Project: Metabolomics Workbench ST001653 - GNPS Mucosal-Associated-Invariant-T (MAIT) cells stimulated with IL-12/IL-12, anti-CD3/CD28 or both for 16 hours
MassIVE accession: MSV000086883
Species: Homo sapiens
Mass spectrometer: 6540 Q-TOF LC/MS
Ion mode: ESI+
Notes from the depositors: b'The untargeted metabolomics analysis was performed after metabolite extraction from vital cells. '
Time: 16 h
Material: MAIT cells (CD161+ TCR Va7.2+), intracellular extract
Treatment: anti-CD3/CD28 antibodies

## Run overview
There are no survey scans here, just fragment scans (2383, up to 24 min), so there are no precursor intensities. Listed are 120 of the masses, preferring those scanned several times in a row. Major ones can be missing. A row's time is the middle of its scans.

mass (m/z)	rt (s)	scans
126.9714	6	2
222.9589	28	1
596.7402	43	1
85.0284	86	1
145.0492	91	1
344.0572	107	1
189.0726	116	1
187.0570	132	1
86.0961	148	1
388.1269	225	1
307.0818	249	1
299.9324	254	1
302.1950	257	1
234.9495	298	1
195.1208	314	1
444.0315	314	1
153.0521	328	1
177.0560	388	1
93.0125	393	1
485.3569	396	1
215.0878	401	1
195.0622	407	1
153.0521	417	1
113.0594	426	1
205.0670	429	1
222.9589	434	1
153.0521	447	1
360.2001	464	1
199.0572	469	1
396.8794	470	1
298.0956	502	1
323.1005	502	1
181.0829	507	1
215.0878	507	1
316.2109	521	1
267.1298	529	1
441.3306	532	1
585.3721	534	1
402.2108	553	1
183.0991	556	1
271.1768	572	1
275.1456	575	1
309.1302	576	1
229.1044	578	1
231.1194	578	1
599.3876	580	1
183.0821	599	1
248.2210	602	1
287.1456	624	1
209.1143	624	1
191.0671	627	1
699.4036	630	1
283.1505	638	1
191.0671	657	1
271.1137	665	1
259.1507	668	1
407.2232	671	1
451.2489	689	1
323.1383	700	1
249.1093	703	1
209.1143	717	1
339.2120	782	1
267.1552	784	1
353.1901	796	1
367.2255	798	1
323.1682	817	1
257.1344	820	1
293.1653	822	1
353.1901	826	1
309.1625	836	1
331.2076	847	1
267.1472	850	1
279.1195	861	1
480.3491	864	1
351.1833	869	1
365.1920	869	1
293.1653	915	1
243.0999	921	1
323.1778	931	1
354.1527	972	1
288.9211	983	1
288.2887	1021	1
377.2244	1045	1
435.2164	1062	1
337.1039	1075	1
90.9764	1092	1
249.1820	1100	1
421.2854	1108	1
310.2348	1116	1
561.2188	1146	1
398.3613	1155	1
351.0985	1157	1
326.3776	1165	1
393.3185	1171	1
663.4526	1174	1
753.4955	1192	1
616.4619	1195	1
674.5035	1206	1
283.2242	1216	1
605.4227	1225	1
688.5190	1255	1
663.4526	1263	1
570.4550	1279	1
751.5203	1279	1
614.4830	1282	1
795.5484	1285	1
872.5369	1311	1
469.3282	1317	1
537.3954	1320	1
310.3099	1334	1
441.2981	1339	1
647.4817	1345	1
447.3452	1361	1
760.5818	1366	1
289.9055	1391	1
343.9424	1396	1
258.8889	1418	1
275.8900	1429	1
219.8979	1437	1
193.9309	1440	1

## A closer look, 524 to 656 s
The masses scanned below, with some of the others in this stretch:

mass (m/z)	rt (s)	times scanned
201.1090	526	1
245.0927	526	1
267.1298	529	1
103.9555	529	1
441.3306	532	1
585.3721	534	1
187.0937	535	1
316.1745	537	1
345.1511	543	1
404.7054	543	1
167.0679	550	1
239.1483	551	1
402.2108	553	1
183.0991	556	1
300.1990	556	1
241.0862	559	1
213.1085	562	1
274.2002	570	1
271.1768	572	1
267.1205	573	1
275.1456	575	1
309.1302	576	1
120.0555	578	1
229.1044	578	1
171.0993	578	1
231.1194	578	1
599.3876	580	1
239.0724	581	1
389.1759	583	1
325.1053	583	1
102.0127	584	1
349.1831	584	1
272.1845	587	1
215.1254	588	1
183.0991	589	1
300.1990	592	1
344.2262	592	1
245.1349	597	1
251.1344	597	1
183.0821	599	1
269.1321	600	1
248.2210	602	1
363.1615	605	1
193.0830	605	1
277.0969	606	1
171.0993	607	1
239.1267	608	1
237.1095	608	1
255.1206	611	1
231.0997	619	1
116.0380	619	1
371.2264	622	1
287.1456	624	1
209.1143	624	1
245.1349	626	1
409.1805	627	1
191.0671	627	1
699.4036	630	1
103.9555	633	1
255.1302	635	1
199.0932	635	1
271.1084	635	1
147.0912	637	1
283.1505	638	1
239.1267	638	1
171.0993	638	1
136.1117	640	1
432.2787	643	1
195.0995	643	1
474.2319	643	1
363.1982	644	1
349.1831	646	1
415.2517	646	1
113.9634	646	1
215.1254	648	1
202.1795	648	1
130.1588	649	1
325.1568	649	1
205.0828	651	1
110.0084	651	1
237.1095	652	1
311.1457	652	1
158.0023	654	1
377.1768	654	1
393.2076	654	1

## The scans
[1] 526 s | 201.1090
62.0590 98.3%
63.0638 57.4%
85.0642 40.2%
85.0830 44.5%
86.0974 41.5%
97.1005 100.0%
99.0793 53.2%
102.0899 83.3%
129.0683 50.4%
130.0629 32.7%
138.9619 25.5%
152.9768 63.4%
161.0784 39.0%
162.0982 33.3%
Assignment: No confident formula. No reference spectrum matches.

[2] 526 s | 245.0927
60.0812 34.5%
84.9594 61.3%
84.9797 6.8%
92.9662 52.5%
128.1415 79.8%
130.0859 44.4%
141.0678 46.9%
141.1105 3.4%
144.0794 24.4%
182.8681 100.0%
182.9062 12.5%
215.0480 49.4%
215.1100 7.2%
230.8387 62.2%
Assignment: No confident formula. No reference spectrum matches.

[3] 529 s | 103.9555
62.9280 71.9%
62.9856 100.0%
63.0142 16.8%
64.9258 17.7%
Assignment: Reads as inorganic or metal-containing ion. (p = 0.65)

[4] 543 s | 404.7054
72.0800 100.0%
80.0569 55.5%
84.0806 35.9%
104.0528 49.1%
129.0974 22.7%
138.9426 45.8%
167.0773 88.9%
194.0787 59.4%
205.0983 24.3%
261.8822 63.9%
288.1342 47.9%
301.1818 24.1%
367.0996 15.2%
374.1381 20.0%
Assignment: No confident formula. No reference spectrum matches.

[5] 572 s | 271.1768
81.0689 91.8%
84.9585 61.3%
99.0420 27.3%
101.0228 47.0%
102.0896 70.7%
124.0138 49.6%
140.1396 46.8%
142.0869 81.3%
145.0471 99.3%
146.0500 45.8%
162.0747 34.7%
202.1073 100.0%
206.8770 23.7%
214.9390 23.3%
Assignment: No confident formula. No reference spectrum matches.

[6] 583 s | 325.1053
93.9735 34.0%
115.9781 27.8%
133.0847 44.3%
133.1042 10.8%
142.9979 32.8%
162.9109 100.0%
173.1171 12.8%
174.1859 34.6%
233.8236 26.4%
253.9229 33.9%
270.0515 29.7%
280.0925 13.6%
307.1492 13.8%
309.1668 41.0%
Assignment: No confident formula. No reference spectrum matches.

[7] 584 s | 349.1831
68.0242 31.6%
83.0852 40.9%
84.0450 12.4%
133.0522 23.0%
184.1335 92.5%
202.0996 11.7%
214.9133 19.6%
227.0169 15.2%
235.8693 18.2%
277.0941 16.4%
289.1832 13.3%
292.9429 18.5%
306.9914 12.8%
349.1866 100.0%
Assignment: No confident formula. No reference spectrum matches.

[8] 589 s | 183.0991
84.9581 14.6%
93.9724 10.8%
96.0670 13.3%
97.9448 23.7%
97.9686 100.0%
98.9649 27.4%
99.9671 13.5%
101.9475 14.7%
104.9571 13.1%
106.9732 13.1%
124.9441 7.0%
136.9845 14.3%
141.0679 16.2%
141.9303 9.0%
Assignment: Reads as inorganic or metal-containing ion. This scan alone may not settle the call. (p = 0.78)

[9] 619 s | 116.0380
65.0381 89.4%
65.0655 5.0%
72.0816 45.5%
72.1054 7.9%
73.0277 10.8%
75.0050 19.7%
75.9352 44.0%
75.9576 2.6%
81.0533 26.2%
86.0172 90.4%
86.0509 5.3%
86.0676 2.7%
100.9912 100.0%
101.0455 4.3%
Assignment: No confident formula. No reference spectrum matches.

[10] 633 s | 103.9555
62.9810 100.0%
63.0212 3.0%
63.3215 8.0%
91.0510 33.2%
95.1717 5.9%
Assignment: Reads as inorganic or metal-containing ion. This scan alone may not settle the call. (p = 0.77)

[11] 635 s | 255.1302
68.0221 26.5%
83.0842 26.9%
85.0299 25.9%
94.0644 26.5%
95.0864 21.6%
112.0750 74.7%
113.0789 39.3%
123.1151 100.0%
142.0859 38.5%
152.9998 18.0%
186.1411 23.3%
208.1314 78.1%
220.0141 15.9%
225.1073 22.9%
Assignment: No confident formula. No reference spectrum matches.

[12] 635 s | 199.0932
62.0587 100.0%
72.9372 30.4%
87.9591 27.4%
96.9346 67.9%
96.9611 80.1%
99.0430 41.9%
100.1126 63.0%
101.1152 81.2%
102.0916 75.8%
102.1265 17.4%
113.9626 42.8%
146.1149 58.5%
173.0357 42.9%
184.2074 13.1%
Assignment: Losses from the precursor: H3PO4 to 101.1152. No confident formula. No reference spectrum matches.

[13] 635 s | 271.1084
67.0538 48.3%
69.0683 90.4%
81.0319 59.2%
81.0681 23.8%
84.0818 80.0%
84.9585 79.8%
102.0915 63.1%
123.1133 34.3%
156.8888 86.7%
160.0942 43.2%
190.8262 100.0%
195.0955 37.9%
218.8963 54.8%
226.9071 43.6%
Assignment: No confident formula. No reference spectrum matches.

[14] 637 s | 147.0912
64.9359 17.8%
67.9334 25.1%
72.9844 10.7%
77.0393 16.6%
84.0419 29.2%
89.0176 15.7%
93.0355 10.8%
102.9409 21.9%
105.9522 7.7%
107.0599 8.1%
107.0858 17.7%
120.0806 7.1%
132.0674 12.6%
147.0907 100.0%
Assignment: Ion formula probably C9H11N2+. This scan alone may not settle the call.

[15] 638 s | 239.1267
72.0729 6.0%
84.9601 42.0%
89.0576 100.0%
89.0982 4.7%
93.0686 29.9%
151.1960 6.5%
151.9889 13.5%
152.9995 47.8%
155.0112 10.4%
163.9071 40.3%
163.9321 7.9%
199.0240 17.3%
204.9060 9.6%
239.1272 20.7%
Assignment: Losses from the precursor: C6H10O4 to 93.0686. No confident formula. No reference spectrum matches.

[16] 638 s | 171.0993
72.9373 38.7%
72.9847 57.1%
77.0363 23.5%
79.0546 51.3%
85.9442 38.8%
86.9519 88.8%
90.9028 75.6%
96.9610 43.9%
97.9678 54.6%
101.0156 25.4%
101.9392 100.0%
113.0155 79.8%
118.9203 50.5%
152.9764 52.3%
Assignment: Ion formula probably C7H16NaO3+. Much of the strong signal is not assigned to this ion.

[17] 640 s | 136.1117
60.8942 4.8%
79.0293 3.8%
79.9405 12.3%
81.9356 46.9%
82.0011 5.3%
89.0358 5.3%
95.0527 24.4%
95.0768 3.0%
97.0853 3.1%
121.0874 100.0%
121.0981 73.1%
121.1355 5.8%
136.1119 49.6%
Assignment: Ion formula probably C9H14N+. Much of the strong signal is not assigned to this ion.

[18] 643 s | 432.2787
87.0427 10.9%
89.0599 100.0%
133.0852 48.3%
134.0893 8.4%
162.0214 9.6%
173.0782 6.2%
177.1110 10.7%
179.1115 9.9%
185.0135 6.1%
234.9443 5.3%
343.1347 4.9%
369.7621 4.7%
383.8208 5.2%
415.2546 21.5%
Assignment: Ion formula probably C18H42NO10+. Another ion of the same compound would help confirm this. (p = 0.81).
Assigned peaks:
415.2546: C18H39O10+ (loss of NH3)
177.1110: C8H17O4+
133.0852: C6H13O3+
89.0599: C4H9O2+

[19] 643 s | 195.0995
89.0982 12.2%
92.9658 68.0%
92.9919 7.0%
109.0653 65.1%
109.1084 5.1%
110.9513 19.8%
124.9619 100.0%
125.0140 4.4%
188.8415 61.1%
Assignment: Ion formula probably C9H16NaO3+. This scan alone may not settle the call. Much of the strong signal is not assigned to this ion.

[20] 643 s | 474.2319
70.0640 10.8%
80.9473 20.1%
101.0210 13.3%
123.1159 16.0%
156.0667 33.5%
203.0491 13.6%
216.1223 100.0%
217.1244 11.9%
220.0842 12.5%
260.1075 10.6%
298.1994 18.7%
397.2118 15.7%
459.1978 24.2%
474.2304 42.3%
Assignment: Losses from the precursor: C6H8O6 to 298.1994. No confident formula. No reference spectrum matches.

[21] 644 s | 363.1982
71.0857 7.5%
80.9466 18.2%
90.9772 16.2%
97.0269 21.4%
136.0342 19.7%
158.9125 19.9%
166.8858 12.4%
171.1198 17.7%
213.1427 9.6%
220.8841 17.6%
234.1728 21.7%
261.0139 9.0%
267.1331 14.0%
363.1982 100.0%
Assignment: Ion formula probably C15H32NaO8+. Another ion of the same compound would help confirm this.

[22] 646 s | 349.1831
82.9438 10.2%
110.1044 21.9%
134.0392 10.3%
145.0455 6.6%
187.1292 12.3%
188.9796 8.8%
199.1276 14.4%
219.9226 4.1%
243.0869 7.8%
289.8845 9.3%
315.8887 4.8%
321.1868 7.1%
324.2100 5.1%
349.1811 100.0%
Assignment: Losses from the precursor: CO to 321.1868, C6H10O5 to 187.1292. No confident formula. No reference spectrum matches.

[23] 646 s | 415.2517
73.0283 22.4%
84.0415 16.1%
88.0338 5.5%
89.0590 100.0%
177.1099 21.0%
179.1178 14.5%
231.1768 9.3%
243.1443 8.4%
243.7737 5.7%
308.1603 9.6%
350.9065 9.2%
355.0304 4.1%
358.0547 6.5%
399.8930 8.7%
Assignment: [M+H]+ of C18H38O10, probably Nonaethylene glycol, OCCOCCOCCOCCOCCOCCOCCOCCOCCO. This scan alone may not settle the call. (p = 0.77).
Possible structures for C18H38O10 [M+H]+ (probability):
Nonaethylene glycol, OCCOCCOCCOCCOCCOCCOCCOCCOCCO, p=0.77
other, p=0.23
Assigned peaks:
89.0590: C4H9O2+ from *CCOCCO
73.0283: C3H5O2+

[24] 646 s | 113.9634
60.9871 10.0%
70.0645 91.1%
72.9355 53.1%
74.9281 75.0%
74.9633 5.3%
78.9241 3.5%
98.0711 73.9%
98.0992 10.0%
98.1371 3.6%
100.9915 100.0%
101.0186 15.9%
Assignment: Reads as inorganic or metal-containing ion. This scan alone may not settle the call. (p = 0.72)

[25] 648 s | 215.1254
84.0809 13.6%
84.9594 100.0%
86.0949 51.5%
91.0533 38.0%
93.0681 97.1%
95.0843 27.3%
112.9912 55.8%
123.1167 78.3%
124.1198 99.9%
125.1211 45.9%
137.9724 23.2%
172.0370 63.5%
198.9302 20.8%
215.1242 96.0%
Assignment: No confident formula. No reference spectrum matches.

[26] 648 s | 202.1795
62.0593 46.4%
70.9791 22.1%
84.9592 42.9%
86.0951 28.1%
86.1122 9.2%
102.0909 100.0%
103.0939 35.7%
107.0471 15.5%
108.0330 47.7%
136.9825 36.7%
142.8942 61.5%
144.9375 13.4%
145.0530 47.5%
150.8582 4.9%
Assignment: Likely formula C11H23NO2 ([M+H]+, ion C11H24NO2+). Much of the strong signal is not assigned to this ion.

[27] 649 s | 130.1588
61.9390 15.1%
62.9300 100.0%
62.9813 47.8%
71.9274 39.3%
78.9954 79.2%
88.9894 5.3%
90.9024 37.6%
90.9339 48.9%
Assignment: Ion formula probably C8H20N+. Much of the strong signal is not assigned to this ion.

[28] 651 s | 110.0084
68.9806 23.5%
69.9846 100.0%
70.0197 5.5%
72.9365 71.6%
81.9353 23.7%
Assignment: Reads as inorganic or metal-containing ion. This scan alone may not settle the call. (p = 0.76)

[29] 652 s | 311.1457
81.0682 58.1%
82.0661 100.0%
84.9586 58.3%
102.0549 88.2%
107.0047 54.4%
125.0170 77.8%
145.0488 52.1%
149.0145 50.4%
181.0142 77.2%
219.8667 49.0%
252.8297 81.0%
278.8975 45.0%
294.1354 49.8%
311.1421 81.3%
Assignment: No confident formula. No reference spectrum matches.

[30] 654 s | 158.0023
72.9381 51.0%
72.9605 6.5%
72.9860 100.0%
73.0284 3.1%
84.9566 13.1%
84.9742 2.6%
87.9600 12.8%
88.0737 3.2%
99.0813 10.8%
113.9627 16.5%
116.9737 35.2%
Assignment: Reads as inorganic or metal-containing ion. (p = 0.80)

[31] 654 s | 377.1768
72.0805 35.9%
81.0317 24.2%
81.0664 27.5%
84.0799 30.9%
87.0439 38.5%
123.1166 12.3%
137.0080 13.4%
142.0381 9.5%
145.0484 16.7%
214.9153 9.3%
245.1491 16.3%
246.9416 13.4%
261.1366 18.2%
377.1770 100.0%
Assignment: No confident formula. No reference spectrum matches.

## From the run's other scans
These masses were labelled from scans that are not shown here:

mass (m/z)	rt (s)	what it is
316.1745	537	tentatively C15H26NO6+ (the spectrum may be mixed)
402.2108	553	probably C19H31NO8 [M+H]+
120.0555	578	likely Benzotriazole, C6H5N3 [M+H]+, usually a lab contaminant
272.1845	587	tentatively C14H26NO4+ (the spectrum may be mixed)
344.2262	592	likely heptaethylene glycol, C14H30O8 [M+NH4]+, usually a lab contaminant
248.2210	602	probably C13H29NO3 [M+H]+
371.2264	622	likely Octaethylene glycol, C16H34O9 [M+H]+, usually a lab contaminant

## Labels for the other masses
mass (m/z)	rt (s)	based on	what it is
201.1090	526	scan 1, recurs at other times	not assigned (perhaps background, or a peak's tail)
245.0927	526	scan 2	not assigned
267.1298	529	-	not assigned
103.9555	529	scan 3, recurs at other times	probably an inorganic or metal-containing ion (perhaps background, or a peak's tail)
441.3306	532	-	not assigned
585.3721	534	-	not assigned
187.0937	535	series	likely a PEG-type polymer or detergent, one of a series 44.026 Da apart in neutral mass
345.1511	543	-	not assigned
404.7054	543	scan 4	not assigned
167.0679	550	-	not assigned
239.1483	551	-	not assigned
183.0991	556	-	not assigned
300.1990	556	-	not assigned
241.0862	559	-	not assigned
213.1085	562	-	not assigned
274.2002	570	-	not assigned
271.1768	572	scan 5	not assigned
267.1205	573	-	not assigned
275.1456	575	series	likely a PEG-type polymer or detergent, one of a series 44.026 Da apart in neutral mass
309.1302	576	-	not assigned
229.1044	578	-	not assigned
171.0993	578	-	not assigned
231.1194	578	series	likely a PEG-type polymer or detergent, one of a series 44.026 Da apart in neutral mass
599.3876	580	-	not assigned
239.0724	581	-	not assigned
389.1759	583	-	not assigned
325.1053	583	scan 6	not assigned
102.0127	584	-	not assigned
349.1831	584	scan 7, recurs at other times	not assigned (perhaps background, or a peak's tail)
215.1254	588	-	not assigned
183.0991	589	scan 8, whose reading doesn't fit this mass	not assigned
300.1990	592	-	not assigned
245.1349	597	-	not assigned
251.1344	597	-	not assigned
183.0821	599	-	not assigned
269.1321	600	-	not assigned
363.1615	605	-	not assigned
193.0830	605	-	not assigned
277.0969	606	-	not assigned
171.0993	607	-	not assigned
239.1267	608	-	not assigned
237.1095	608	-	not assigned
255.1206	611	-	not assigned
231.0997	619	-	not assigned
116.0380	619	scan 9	not assigned
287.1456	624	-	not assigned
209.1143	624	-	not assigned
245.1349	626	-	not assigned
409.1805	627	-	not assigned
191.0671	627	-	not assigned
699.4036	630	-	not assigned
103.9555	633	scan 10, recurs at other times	probably an inorganic or metal-containing ion (perhaps background, or a peak's tail)
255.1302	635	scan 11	not assigned
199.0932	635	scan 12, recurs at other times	not assigned (perhaps background, or a peak's tail)
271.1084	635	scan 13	not assigned
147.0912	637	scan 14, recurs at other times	tentatively C9H11N2+ (perhaps background, or a peak's tail)
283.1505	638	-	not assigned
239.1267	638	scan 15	not assigned
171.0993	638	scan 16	tentatively C7H16NaO3+ (the spectrum may be mixed)
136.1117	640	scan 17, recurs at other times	tentatively C9H14N+ (the spectrum may be mixed) (perhaps background, or a peak's tail)
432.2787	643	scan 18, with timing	probably [M+NH4]+ of the molecule that gives 415.2517 (likely Nonaethylene glycol), usually a lab contaminant
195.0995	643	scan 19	tentatively C9H16NaO3+ (the spectrum may be mixed)
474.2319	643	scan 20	not assigned
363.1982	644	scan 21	tentatively C15H32NaO8+, in a PEG-type series, so probably a contaminant
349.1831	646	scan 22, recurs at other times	not assigned (perhaps background, or a peak's tail)
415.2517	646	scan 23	likely Nonaethylene glycol, C18H38O10 [M+H]+, usually a lab contaminant
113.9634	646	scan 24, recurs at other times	probably an inorganic or metal-containing ion (perhaps background, or a peak's tail)
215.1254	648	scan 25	not assigned
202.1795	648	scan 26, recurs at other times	probably C11H23NO2 [M+H]+ (the spectrum may be mixed) (perhaps background, or a peak's tail)
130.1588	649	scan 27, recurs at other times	tentatively C8H20N+ (the spectrum may be mixed) (perhaps background, or a peak's tail)
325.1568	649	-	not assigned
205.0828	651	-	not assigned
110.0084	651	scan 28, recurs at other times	probably an inorganic or metal-containing ion (perhaps background, or a peak's tail)
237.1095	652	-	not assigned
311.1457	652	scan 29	not assigned
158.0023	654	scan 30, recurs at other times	probably an inorganic or metal-containing ion (perhaps background, or a peak's tail)
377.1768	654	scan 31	not assigned
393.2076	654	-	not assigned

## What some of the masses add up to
- At 646 s, 2 masses probably come from one molecule, likely Nonaethylene glycol (C18H38O10), usually a lab contaminant: 415.2517 [M+H]+ and 432.2787 [M+NH4]+.